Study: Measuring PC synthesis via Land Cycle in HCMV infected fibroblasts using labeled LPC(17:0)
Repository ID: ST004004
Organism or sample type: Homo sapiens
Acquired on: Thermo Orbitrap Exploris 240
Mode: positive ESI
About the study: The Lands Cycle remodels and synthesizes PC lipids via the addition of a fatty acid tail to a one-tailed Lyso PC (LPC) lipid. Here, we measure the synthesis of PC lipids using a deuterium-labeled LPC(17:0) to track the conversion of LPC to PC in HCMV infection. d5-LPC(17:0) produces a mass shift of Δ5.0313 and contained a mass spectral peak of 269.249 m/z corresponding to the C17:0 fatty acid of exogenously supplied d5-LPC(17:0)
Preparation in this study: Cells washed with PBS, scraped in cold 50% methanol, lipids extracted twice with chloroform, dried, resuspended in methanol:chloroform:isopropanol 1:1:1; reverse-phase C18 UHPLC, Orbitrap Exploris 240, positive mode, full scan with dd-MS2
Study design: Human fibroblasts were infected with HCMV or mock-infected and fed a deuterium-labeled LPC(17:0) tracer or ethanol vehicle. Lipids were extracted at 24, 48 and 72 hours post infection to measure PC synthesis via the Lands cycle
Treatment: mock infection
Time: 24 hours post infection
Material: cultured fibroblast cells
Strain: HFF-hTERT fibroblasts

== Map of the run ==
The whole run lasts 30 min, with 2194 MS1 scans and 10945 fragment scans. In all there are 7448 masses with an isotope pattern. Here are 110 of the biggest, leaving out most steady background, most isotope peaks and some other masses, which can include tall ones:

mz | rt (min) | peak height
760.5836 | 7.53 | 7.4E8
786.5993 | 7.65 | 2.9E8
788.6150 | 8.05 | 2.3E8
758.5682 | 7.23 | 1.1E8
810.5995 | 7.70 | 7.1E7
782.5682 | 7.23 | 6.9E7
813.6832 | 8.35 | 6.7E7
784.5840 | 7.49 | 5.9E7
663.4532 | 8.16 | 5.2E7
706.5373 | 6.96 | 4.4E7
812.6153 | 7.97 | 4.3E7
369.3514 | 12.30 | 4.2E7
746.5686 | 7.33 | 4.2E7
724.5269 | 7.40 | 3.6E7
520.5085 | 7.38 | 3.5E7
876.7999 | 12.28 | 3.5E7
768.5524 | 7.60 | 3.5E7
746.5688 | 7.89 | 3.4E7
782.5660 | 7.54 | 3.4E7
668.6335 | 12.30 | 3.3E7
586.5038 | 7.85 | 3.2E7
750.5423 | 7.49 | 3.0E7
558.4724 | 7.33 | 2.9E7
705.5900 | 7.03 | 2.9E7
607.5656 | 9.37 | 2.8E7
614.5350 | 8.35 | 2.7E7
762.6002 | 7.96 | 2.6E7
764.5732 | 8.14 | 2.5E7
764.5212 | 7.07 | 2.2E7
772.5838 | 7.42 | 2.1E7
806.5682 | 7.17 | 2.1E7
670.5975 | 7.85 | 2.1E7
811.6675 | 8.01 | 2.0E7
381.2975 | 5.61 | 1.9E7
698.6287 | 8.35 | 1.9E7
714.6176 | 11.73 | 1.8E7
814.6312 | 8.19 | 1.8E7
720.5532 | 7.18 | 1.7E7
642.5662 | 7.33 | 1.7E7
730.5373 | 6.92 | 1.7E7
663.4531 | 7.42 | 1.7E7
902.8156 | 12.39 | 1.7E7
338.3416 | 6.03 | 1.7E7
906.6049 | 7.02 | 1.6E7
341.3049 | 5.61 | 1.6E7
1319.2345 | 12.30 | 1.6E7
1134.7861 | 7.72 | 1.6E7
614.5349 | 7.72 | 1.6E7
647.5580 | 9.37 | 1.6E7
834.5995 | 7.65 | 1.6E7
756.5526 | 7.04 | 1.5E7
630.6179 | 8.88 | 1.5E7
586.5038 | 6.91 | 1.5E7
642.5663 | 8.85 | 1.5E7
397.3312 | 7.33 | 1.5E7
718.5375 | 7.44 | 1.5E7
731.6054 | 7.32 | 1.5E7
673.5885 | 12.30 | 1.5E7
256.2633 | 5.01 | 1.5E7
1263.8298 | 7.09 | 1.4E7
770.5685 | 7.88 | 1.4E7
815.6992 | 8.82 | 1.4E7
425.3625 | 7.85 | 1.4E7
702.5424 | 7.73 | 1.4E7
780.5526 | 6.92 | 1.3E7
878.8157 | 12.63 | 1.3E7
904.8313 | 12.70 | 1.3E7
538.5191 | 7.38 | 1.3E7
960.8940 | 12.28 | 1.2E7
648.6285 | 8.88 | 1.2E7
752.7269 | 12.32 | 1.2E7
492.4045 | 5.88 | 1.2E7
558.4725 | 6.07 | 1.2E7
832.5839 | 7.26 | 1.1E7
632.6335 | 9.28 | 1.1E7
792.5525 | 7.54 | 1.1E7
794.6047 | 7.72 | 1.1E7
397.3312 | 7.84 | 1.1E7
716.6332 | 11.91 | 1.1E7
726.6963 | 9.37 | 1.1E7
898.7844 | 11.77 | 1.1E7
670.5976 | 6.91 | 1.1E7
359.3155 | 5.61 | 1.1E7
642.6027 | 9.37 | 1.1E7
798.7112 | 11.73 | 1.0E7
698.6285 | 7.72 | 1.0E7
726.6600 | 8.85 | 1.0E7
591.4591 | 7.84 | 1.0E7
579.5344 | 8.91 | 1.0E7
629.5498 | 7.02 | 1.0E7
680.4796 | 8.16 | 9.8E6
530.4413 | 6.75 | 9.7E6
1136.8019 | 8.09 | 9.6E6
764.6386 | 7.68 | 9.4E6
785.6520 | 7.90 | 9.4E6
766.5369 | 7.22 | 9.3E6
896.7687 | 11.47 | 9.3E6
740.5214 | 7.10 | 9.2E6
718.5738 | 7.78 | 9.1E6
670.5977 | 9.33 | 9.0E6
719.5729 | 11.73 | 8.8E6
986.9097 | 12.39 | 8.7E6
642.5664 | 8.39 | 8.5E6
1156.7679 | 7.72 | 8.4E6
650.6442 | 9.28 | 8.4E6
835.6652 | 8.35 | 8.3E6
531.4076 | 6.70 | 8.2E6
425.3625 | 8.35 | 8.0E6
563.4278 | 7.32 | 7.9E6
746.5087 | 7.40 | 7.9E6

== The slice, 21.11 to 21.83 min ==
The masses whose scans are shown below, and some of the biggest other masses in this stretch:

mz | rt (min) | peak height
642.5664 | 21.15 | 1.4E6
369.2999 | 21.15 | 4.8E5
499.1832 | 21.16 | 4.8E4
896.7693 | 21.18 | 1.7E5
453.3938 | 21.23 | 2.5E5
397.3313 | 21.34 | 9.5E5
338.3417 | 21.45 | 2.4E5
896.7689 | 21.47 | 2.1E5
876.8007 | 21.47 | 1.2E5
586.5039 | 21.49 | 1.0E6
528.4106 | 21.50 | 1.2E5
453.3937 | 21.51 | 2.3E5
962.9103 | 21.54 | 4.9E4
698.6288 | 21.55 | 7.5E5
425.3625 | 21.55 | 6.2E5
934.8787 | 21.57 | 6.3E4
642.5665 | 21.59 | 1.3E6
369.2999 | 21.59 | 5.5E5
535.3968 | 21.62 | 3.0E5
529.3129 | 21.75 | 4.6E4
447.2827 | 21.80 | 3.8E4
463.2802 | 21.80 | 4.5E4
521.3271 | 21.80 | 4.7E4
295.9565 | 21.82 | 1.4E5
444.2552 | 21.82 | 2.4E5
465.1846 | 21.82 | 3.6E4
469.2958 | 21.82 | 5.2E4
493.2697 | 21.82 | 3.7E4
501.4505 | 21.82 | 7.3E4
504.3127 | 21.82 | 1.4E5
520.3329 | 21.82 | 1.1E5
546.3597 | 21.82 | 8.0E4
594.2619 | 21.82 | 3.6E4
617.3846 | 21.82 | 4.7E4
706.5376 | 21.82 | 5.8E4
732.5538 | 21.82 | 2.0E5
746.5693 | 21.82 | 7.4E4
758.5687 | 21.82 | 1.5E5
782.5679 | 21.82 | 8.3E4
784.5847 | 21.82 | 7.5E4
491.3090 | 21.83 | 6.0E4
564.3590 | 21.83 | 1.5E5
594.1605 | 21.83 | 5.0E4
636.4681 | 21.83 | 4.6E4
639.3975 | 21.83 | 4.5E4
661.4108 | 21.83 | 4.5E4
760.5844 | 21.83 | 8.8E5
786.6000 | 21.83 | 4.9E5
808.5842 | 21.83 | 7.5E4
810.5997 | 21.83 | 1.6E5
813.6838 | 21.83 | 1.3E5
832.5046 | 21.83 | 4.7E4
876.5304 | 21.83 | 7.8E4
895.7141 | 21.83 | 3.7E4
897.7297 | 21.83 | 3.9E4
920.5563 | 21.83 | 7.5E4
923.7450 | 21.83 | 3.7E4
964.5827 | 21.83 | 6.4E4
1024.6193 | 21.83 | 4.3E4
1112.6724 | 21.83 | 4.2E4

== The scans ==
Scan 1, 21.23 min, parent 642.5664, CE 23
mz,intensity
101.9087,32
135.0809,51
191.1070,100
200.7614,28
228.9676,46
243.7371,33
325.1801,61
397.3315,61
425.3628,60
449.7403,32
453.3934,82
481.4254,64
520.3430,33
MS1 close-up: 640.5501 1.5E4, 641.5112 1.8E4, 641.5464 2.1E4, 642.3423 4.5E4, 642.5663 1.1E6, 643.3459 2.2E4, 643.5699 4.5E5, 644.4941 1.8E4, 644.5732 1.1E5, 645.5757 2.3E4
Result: Best ion formula, uncertain: C38H76NO6+.
Peak formulas, by exact mass:
- 481.4254 = C30H57O4+
- 453.3934 = C28H53O4+
- 425.3628 = C26H49O4+
- 397.3315 = C24H45O4+
- 191.1070 = C12H15O2+
- 135.0809 = C9H11O+

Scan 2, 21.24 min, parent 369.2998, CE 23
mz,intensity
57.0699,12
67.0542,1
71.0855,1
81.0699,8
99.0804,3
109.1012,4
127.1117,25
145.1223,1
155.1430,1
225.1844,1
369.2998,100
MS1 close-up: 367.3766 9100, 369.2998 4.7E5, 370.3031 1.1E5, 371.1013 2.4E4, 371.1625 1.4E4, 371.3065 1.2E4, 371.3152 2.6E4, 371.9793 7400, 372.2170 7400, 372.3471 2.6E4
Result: Ion formula C22H41O4+; adduct and structure open. Possibly formed in the source.
Peak formulas, by exact mass:
- 369.2998 = C22H41O4+ (precursor)
- 225.1844 = C14H25O2+
- 127.1117 = C8H15O+
- 109.1012 = C8H13+
- 99.0804 = C6H11O+
- 81.0699 = C6H9+
- 71.0855 = C5H11+
- 67.0542 = C5H7+
- 57.0699 = C4H9+

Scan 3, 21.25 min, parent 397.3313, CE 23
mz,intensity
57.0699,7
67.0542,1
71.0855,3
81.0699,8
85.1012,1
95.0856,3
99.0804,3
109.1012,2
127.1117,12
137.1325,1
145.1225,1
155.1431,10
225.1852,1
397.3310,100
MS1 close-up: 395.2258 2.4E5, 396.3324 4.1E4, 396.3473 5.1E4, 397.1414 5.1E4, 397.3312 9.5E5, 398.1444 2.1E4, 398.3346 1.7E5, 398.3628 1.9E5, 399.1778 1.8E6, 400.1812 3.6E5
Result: Ion formula C24H45O4+; adduct and structure open. Possibly formed in the source.
Peak formulas, by exact mass:
- 397.3310 = C24H45O4+ (precursor)
- 225.1852 = C14H25O2+
- 155.1431 = C10H19O+
- 145.1225 = C8H17O2+
- 137.1325 = C10H17+
- 127.1117 = C8H15O+
- 109.1012 = C8H13+
- 99.0804 = C6H11O+
- 95.0856 = C7H11+
- 85.1012 = C6H13+
- 81.0699 = C6H9+
- 71.0855 = C5H11+
- 67.0542 = C5H7+
- 57.0699 = C4H9+

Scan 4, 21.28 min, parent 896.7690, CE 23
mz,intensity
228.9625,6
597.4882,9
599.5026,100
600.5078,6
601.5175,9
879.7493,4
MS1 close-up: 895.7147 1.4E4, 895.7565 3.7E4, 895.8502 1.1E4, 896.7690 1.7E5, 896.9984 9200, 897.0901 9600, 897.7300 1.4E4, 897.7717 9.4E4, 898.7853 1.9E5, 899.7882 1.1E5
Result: Lipid: TG 54:6 (C57H98O6, [M+NH4]+).
Peak formulas, by exact mass:
- 601.5175 = C39H69O4+
- 599.5026 = C39H67O4+
- 597.4882 = C39H65O4+

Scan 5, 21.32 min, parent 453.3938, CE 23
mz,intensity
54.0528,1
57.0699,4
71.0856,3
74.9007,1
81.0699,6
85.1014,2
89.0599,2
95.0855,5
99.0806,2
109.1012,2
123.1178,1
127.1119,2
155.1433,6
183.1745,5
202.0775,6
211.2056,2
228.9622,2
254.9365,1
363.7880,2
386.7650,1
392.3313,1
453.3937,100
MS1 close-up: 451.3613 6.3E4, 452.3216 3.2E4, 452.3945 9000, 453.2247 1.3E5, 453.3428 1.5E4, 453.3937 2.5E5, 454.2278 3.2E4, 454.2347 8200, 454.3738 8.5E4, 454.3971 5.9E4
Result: Ion formula C28H53O4+; adduct and structure open. Possibly formed in the source.
Peak formulas, by exact mass:
- 453.3937 = C28H53O4+ (precursor)
- 211.2056 = C14H27O+
- 183.1745 = C12H23O+
- 155.1433 = C10H19O+
- 127.1119 = C8H15O+
- 109.1012 = C8H13+
- 99.0806 = C6H11O+
- 95.0855 = C7H11+
- 85.1014 = C6H13+
- 81.0699 = C6H9+
- 71.0856 = C5H11+
- 57.0699 = C4H9+

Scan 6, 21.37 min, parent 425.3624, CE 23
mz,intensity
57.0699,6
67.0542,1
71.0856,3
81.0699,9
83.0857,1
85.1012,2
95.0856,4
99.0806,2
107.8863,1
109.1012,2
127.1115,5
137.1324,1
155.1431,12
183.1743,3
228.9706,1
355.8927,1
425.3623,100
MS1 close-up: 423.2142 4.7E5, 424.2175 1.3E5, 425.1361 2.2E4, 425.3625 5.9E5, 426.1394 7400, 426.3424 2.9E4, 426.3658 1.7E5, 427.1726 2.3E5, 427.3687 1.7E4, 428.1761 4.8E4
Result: Ion formula C26H49O4+; adduct and structure open. Possibly formed in the source.
Peak formulas, by exact mass:
- 425.3623 = C26H49O4+ (precursor)
- 183.1743 = C12H23O+
- 155.1431 = C10H19O+
- 137.1324 = C10H17+
- 127.1115 = C8H15O+
- 109.1012 = C8H13+
- 99.0806 = C6H11O+
- 95.0856 = C7H11+
- 85.1012 = C6H13+
- 83.0857 = C6H11+
- 81.0699 = C6H9+
- 71.0856 = C5H11+
- 67.0542 = C5H7+
- 57.0699 = C4H9+

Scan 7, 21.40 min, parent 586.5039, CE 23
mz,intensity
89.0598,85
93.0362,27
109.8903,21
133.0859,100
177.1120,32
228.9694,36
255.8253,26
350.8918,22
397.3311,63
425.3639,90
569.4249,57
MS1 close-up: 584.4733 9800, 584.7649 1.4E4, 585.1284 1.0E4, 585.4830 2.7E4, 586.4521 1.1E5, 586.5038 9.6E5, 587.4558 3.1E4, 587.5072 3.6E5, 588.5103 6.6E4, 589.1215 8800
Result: Best ion formula, uncertain: C34H68NO6+.
Peak formulas, by exact mass:
- 397.3311 = C24H45O4+

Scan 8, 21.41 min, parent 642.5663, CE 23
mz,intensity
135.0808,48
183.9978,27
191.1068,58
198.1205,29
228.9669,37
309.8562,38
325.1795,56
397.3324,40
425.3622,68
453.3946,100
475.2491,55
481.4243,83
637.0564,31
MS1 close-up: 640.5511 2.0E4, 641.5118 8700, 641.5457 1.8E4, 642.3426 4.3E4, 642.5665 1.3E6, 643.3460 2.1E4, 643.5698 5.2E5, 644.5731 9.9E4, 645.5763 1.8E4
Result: Best ion formula, uncertain: C38H76NO6+.
Peak formulas, by exact mass:
- 481.4243 = C30H57O4+
- 453.3946 = C28H53O4+
- 425.3622 = C26H49O4+
- 191.1068 = C12H15O2+
- 135.0808 = C9H11O+

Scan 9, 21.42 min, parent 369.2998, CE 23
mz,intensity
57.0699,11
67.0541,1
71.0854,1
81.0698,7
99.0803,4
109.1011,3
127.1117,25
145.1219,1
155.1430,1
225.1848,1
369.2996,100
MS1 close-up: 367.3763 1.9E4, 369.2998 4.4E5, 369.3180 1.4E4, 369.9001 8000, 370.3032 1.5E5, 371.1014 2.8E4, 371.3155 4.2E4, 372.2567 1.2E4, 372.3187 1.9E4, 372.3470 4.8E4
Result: Ion formula C22H41O4+; adduct and structure open. Possibly formed in the source.
Peak formulas, by exact mass:
- 369.2996 = C22H41O4+ (precursor)
- 225.1848 = C14H25O2+
- 155.1430 = C10H19O+
- 145.1219 = C8H17O2+
- 127.1117 = C8H15O+
- 109.1011 = C8H13+
- 99.0803 = C6H11O+
- 81.0698 = C6H9+
- 71.0854 = C5H11+
- 57.0699 = C4H9+

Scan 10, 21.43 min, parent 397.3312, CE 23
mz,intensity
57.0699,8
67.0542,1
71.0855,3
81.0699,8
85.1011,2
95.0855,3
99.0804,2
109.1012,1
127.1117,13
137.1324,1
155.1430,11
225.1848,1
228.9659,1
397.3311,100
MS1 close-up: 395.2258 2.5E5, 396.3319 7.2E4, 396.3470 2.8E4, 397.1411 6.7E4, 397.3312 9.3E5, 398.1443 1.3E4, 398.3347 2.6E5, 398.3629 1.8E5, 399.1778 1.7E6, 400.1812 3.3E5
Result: Ion formula C24H45O4+; adduct and structure open. Likely class: Fatty Acyls. Possibly formed in the source.
Peak formulas, by exact mass:
- 397.3311 = C24H45O4+ (precursor)
- 225.1848 = C14H25O2+
- 155.1430 = C10H19O+
- 137.1324 = C10H17+
- 127.1117 = C8H15O+
- 109.1012 = C8H13+
- 99.0804 = C6H11O+
- 95.0855 = C7H11+
- 85.1011 = C6H13+
- 81.0699 = C6H9+
- 71.0855 = C5H11+
- 67.0542 = C5H7+
- 57.0699 = C4H9+

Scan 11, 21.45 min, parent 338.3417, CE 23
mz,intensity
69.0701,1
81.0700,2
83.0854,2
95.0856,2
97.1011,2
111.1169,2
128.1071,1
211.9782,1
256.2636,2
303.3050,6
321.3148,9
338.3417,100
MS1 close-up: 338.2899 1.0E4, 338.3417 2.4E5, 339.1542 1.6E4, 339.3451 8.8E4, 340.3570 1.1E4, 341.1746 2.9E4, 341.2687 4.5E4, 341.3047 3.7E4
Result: [M+H]+ of C22H43NO. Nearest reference: FA 22:1 amide; the fit is partial. The chain is known only by its carbons and double bonds.
Peak formulas, by exact mass:
- 338.3417 = C22H44NO+ (precursor)
- 321.3148 = C22H41O+ loss of NH3
- 303.3050 = C22H39+ loss of H2O + NH3
- 256.2636 = C16H34NO+ loss of C6H10
- 111.1169 = C8H15+
- 97.1011 = C7H13+
- 95.0856 = C7H11+
- 83.0854 = C6H11+
- 81.0700 = C6H9+
- 69.0701 = C5H9+

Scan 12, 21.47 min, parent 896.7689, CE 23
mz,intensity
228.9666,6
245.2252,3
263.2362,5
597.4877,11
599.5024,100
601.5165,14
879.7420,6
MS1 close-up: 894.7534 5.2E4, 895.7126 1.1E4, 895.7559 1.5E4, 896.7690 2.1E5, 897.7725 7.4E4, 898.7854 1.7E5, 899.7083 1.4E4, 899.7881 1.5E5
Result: Level 3: TG 54:6 | C57H98O6 | [M+NH4]+.
Peak formulas, by exact mass:
- 879.7420 = C57H99O6+ loss of NH3
- 599.5024 = C39H67O4+
- 597.4877 = C39H65O4+
- 263.2362 = C18H31O+

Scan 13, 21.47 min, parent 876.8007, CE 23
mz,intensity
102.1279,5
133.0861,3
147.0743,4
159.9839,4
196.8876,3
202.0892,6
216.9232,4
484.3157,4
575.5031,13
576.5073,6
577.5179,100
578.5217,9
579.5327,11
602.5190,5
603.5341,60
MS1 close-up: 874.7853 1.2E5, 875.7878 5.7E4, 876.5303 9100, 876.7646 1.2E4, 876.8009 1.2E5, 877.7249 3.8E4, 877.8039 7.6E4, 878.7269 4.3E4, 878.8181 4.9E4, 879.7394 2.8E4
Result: triacylglycerol; TG 52:2; C55H102O6; [M+NH4]+. Only the total of carbons and double bonds is known.
Peak formulas, by exact mass:
- 603.5341 = C39H71O4+
- 579.5327 = C37H71O4+
- 577.5179 = C37H69O4+
- 575.5031 = C37H67O4+
- 102.1279 = C6H16N+

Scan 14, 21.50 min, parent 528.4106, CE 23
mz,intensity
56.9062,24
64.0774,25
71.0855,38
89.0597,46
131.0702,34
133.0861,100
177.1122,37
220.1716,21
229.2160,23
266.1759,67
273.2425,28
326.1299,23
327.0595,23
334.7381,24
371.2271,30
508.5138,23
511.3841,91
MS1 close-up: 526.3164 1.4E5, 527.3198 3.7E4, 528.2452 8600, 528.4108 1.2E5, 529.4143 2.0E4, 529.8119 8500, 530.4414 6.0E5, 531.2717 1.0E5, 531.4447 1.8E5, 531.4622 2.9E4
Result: Ion formula C26H58NO9+; adduct and structure open.
Peak formulas, by exact mass:
- 511.3841 = C26H55O9+ loss of NH3
- 371.2271 = C16H35O9+
- 273.2425 = C16H33O3+
- 266.1759 = C15H24NO3+
- 229.2160 = C14H29O2+
- 177.1122 = C8H17O4+
- 133.0861 = C6H13O3+
- 131.0702 = C6H11O3+
- 89.0597 = C4H9O2+
- 71.0855 = C5H11+

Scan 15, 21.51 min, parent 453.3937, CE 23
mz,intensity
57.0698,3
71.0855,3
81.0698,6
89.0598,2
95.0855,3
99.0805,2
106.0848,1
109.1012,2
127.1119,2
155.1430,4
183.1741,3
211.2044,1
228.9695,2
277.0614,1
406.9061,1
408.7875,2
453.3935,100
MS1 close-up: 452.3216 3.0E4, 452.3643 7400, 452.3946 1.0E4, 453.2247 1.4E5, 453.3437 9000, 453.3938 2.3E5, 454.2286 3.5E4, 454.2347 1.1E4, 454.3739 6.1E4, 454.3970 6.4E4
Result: Ion formula C28H53O4+; adduct and structure open. Possibly formed in the source.
Peak formulas, by exact mass:
- 453.3935 = C28H53O4+ (precursor)
- 183.1741 = C12H23O+
- 155.1430 = C10H19O+
- 127.1119 = C8H15O+
- 109.1012 = C8H13+
- 99.0805 = C6H11O+
- 95.0855 = C7H11+
- 81.0698 = C6H9+
- 71.0855 = C5H11+
- 57.0698 = C4H9+

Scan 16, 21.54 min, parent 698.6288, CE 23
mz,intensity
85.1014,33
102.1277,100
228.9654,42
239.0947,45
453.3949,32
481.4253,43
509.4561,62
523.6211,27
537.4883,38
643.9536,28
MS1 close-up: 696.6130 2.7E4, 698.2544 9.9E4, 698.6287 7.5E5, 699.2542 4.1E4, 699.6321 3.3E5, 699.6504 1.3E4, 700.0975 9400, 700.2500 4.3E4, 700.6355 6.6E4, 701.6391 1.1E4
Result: Ion formula C42H84NO6+; adduct and structure open.
Peak formulas, by exact mass:
- 537.4883 = C34H65O4+
- 509.4561 = C32H61O4+
- 481.4253 = C30H57O4+
- 453.3949 = C28H53O4+
- 85.1014 = C6H13+

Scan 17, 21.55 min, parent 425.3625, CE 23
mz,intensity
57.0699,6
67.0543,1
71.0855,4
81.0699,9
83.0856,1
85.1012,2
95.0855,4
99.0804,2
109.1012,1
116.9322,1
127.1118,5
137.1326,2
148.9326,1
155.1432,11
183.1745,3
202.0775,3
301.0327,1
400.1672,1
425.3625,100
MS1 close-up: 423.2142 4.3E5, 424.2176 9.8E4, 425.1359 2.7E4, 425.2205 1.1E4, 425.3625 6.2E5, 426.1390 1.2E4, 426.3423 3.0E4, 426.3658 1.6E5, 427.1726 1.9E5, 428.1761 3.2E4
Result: Ion formula C26H49O4+; adduct and structure open. Possibly formed in the source.
Peak formulas, by exact mass:
- 425.3625 = C26H49O4+ (precursor)
- 183.1745 = C12H23O+
- 155.1432 = C10H19O+
- 137.1326 = C10H17+
- 127.1118 = C8H15O+
- 109.1012 = C8H13+
- 99.0804 = C6H11O+
- 95.0855 = C7H11+
- 85.1012 = C6H13+
- 83.0856 = C6H11+
- 81.0699 = C6H9+
- 71.0855 = C5H11+
- 67.0543 = C5H7+
- 57.0699 = C4H9+

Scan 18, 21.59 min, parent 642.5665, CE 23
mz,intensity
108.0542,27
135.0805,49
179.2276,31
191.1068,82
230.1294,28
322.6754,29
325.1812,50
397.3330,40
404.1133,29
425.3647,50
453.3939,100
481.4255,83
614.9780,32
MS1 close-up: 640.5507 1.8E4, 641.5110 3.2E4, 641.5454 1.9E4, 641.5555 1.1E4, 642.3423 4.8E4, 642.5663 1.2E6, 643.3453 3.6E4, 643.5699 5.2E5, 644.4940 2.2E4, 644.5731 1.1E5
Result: Best ion formula, uncertain: C38H76NO6+.
Peak formulas, by exact mass:
- 481.4255 = C30H57O4+
- 453.3939 = C28H53O4+
- 230.1294 = C15H18O2+•
- 191.1068 = C12H15O2+
- 135.0805 = C9H11O+

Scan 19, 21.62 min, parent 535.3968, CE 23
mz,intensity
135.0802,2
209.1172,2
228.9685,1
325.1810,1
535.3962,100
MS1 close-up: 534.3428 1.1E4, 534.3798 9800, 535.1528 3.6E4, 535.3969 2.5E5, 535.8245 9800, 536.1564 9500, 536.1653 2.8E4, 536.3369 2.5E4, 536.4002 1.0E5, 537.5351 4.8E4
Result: Ion formula C30H56NaO6+; adduct and structure open. Another ion of the same compound would help confirm this.
Peak formulas, by exact mass:
- 535.3962 = C30H56NaO6+ (precursor)
- 209.1172 = C12H17O3+
- 135.0802 = C9H11O+

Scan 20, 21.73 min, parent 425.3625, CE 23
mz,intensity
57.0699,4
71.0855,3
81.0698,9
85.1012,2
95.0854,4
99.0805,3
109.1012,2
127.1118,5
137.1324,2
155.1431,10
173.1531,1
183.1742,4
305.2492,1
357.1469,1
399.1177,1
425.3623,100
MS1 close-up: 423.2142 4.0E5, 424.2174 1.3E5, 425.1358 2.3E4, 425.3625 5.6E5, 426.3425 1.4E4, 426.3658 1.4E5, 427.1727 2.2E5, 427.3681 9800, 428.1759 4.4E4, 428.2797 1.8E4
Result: Ion formula C26H49O4+; adduct and structure open. Possibly formed in the source.
Peak formulas, by exact mass:
- 425.3623 = C26H49O4+ (precursor)
- 183.1742 = C12H23O+
- 173.1531 = C10H21O2+
- 155.1431 = C10H19O+
- 137.1324 = C10H17+
- 127.1118 = C8H15O+
- 109.1012 = C8H13+
- 99.0805 = C6H11O+
- 95.0854 = C7H11+
- 85.1012 = C6H13+
- 81.0698 = C6H9+
- 71.0855 = C5H11+
- 57.0699 = C4H9+

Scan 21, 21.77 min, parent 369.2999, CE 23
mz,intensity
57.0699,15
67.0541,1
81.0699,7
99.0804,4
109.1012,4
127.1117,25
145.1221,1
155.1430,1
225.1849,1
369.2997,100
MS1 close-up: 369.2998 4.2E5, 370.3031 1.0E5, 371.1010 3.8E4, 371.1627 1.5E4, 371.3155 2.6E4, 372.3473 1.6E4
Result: Ion formula C22H41O4+; adduct and structure open.
Peak formulas, by exact mass:
- 369.2997 = C22H41O4+ (precursor)
- 225.1849 = C14H25O2+
- 155.1430 = C10H19O+
- 145.1221 = C8H17O2+
- 127.1117 = C8H15O+
- 109.1012 = C8H13+
- 99.0804 = C6H11O+
- 81.0699 = C6H9+
- 67.0541 = C5H7+
- 57.0699 = C4H9+

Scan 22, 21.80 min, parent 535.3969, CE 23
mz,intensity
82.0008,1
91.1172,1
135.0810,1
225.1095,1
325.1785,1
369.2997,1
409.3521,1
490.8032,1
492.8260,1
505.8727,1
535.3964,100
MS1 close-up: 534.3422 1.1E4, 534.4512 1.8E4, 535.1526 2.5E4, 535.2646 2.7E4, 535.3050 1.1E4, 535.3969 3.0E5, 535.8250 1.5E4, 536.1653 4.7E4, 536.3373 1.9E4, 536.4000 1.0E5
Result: Best ion formula, uncertain: C30H56NaO6+. Another ion of the same compound would help confirm this.

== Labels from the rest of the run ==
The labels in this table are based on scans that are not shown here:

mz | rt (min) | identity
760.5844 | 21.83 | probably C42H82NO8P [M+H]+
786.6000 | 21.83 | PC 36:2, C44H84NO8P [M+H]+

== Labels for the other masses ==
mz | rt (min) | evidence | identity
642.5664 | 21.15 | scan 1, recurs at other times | tentatively C38H76NO6+ (perhaps background, or a peak's tail)
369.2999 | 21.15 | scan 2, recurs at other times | C22H41O4+ (perhaps background, or a peak's tail)
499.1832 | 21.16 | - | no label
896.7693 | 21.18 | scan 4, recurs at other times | TG 54:6, C57H98O6 [M+NH4]+ (perhaps background, or a peak's tail)
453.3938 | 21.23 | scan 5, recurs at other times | C28H53O4+ (perhaps background, or a peak's tail)
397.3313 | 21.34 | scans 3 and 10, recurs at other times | C24H45O4+ (perhaps background, or a peak's tail)
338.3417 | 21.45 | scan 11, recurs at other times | tentatively FA 22:1 amide or an isomer, C22H43NO [M+H]+, usually a lab contaminant (perhaps background, or a peak's tail)
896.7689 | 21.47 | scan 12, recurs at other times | TG 54:6, C57H98O6 [M+NH4]+ (perhaps background, or a peak's tail)
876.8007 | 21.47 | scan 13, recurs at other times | TG 52:2, C55H102O6 [M+NH4]+ (perhaps background, or a peak's tail)
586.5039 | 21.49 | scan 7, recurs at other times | tentatively C34H68NO6+ (perhaps background, or a peak's tail)
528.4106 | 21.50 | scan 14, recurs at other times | C26H58NO9+ (perhaps background, or a peak's tail)
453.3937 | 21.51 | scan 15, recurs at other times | C28H53O4+ (perhaps background, or a peak's tail)
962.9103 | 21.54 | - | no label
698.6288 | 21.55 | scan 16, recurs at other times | C42H84NO6+ (perhaps background, or a peak's tail)
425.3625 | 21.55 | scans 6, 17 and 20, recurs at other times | C26H49O4+ (perhaps background, or a peak's tail)
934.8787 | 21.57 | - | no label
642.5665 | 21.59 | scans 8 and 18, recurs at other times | tentatively C38H76NO6+ (perhaps background, or a peak's tail)
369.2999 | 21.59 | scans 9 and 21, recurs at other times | C22H41O4+ (perhaps background, or a peak's tail)
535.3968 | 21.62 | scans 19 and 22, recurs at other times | probably C30H56NaO6+ (perhaps background, or a peak's tail)
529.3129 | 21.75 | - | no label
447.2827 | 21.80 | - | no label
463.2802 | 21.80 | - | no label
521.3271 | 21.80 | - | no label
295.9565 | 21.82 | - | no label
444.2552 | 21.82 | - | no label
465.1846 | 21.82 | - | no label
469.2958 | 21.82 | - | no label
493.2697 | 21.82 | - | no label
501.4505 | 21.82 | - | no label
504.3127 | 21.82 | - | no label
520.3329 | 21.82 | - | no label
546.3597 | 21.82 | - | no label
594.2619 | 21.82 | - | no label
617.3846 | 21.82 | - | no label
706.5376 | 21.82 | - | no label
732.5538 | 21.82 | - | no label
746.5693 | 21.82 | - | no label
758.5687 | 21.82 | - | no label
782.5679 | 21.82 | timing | probably [M+Na]+ of the molecule that gives 760.5844 (C42H82NO8P)
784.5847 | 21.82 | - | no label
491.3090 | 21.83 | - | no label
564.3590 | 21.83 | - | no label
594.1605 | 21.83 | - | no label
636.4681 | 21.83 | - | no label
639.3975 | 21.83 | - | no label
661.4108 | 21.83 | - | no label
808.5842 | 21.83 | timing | probably [M+Na]+ of the molecule that gives 786.6000 (PC 36:2)
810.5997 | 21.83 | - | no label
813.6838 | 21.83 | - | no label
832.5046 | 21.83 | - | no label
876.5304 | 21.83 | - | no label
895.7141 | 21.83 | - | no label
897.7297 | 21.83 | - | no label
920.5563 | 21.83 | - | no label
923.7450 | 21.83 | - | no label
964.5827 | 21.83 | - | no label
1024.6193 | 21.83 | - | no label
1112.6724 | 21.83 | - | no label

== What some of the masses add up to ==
- At 21.83 min, 2 masses probably come from one molecule, PC 36:2 (C44H84NO8P): 786.6000 [M+H]+ and 808.5842 [M+Na]+.
- At 21.83 min, 2 masses probably come from one molecule, C42H82NO8P: 760.5844 [M+H]+ and 782.5679 [M+Na]+.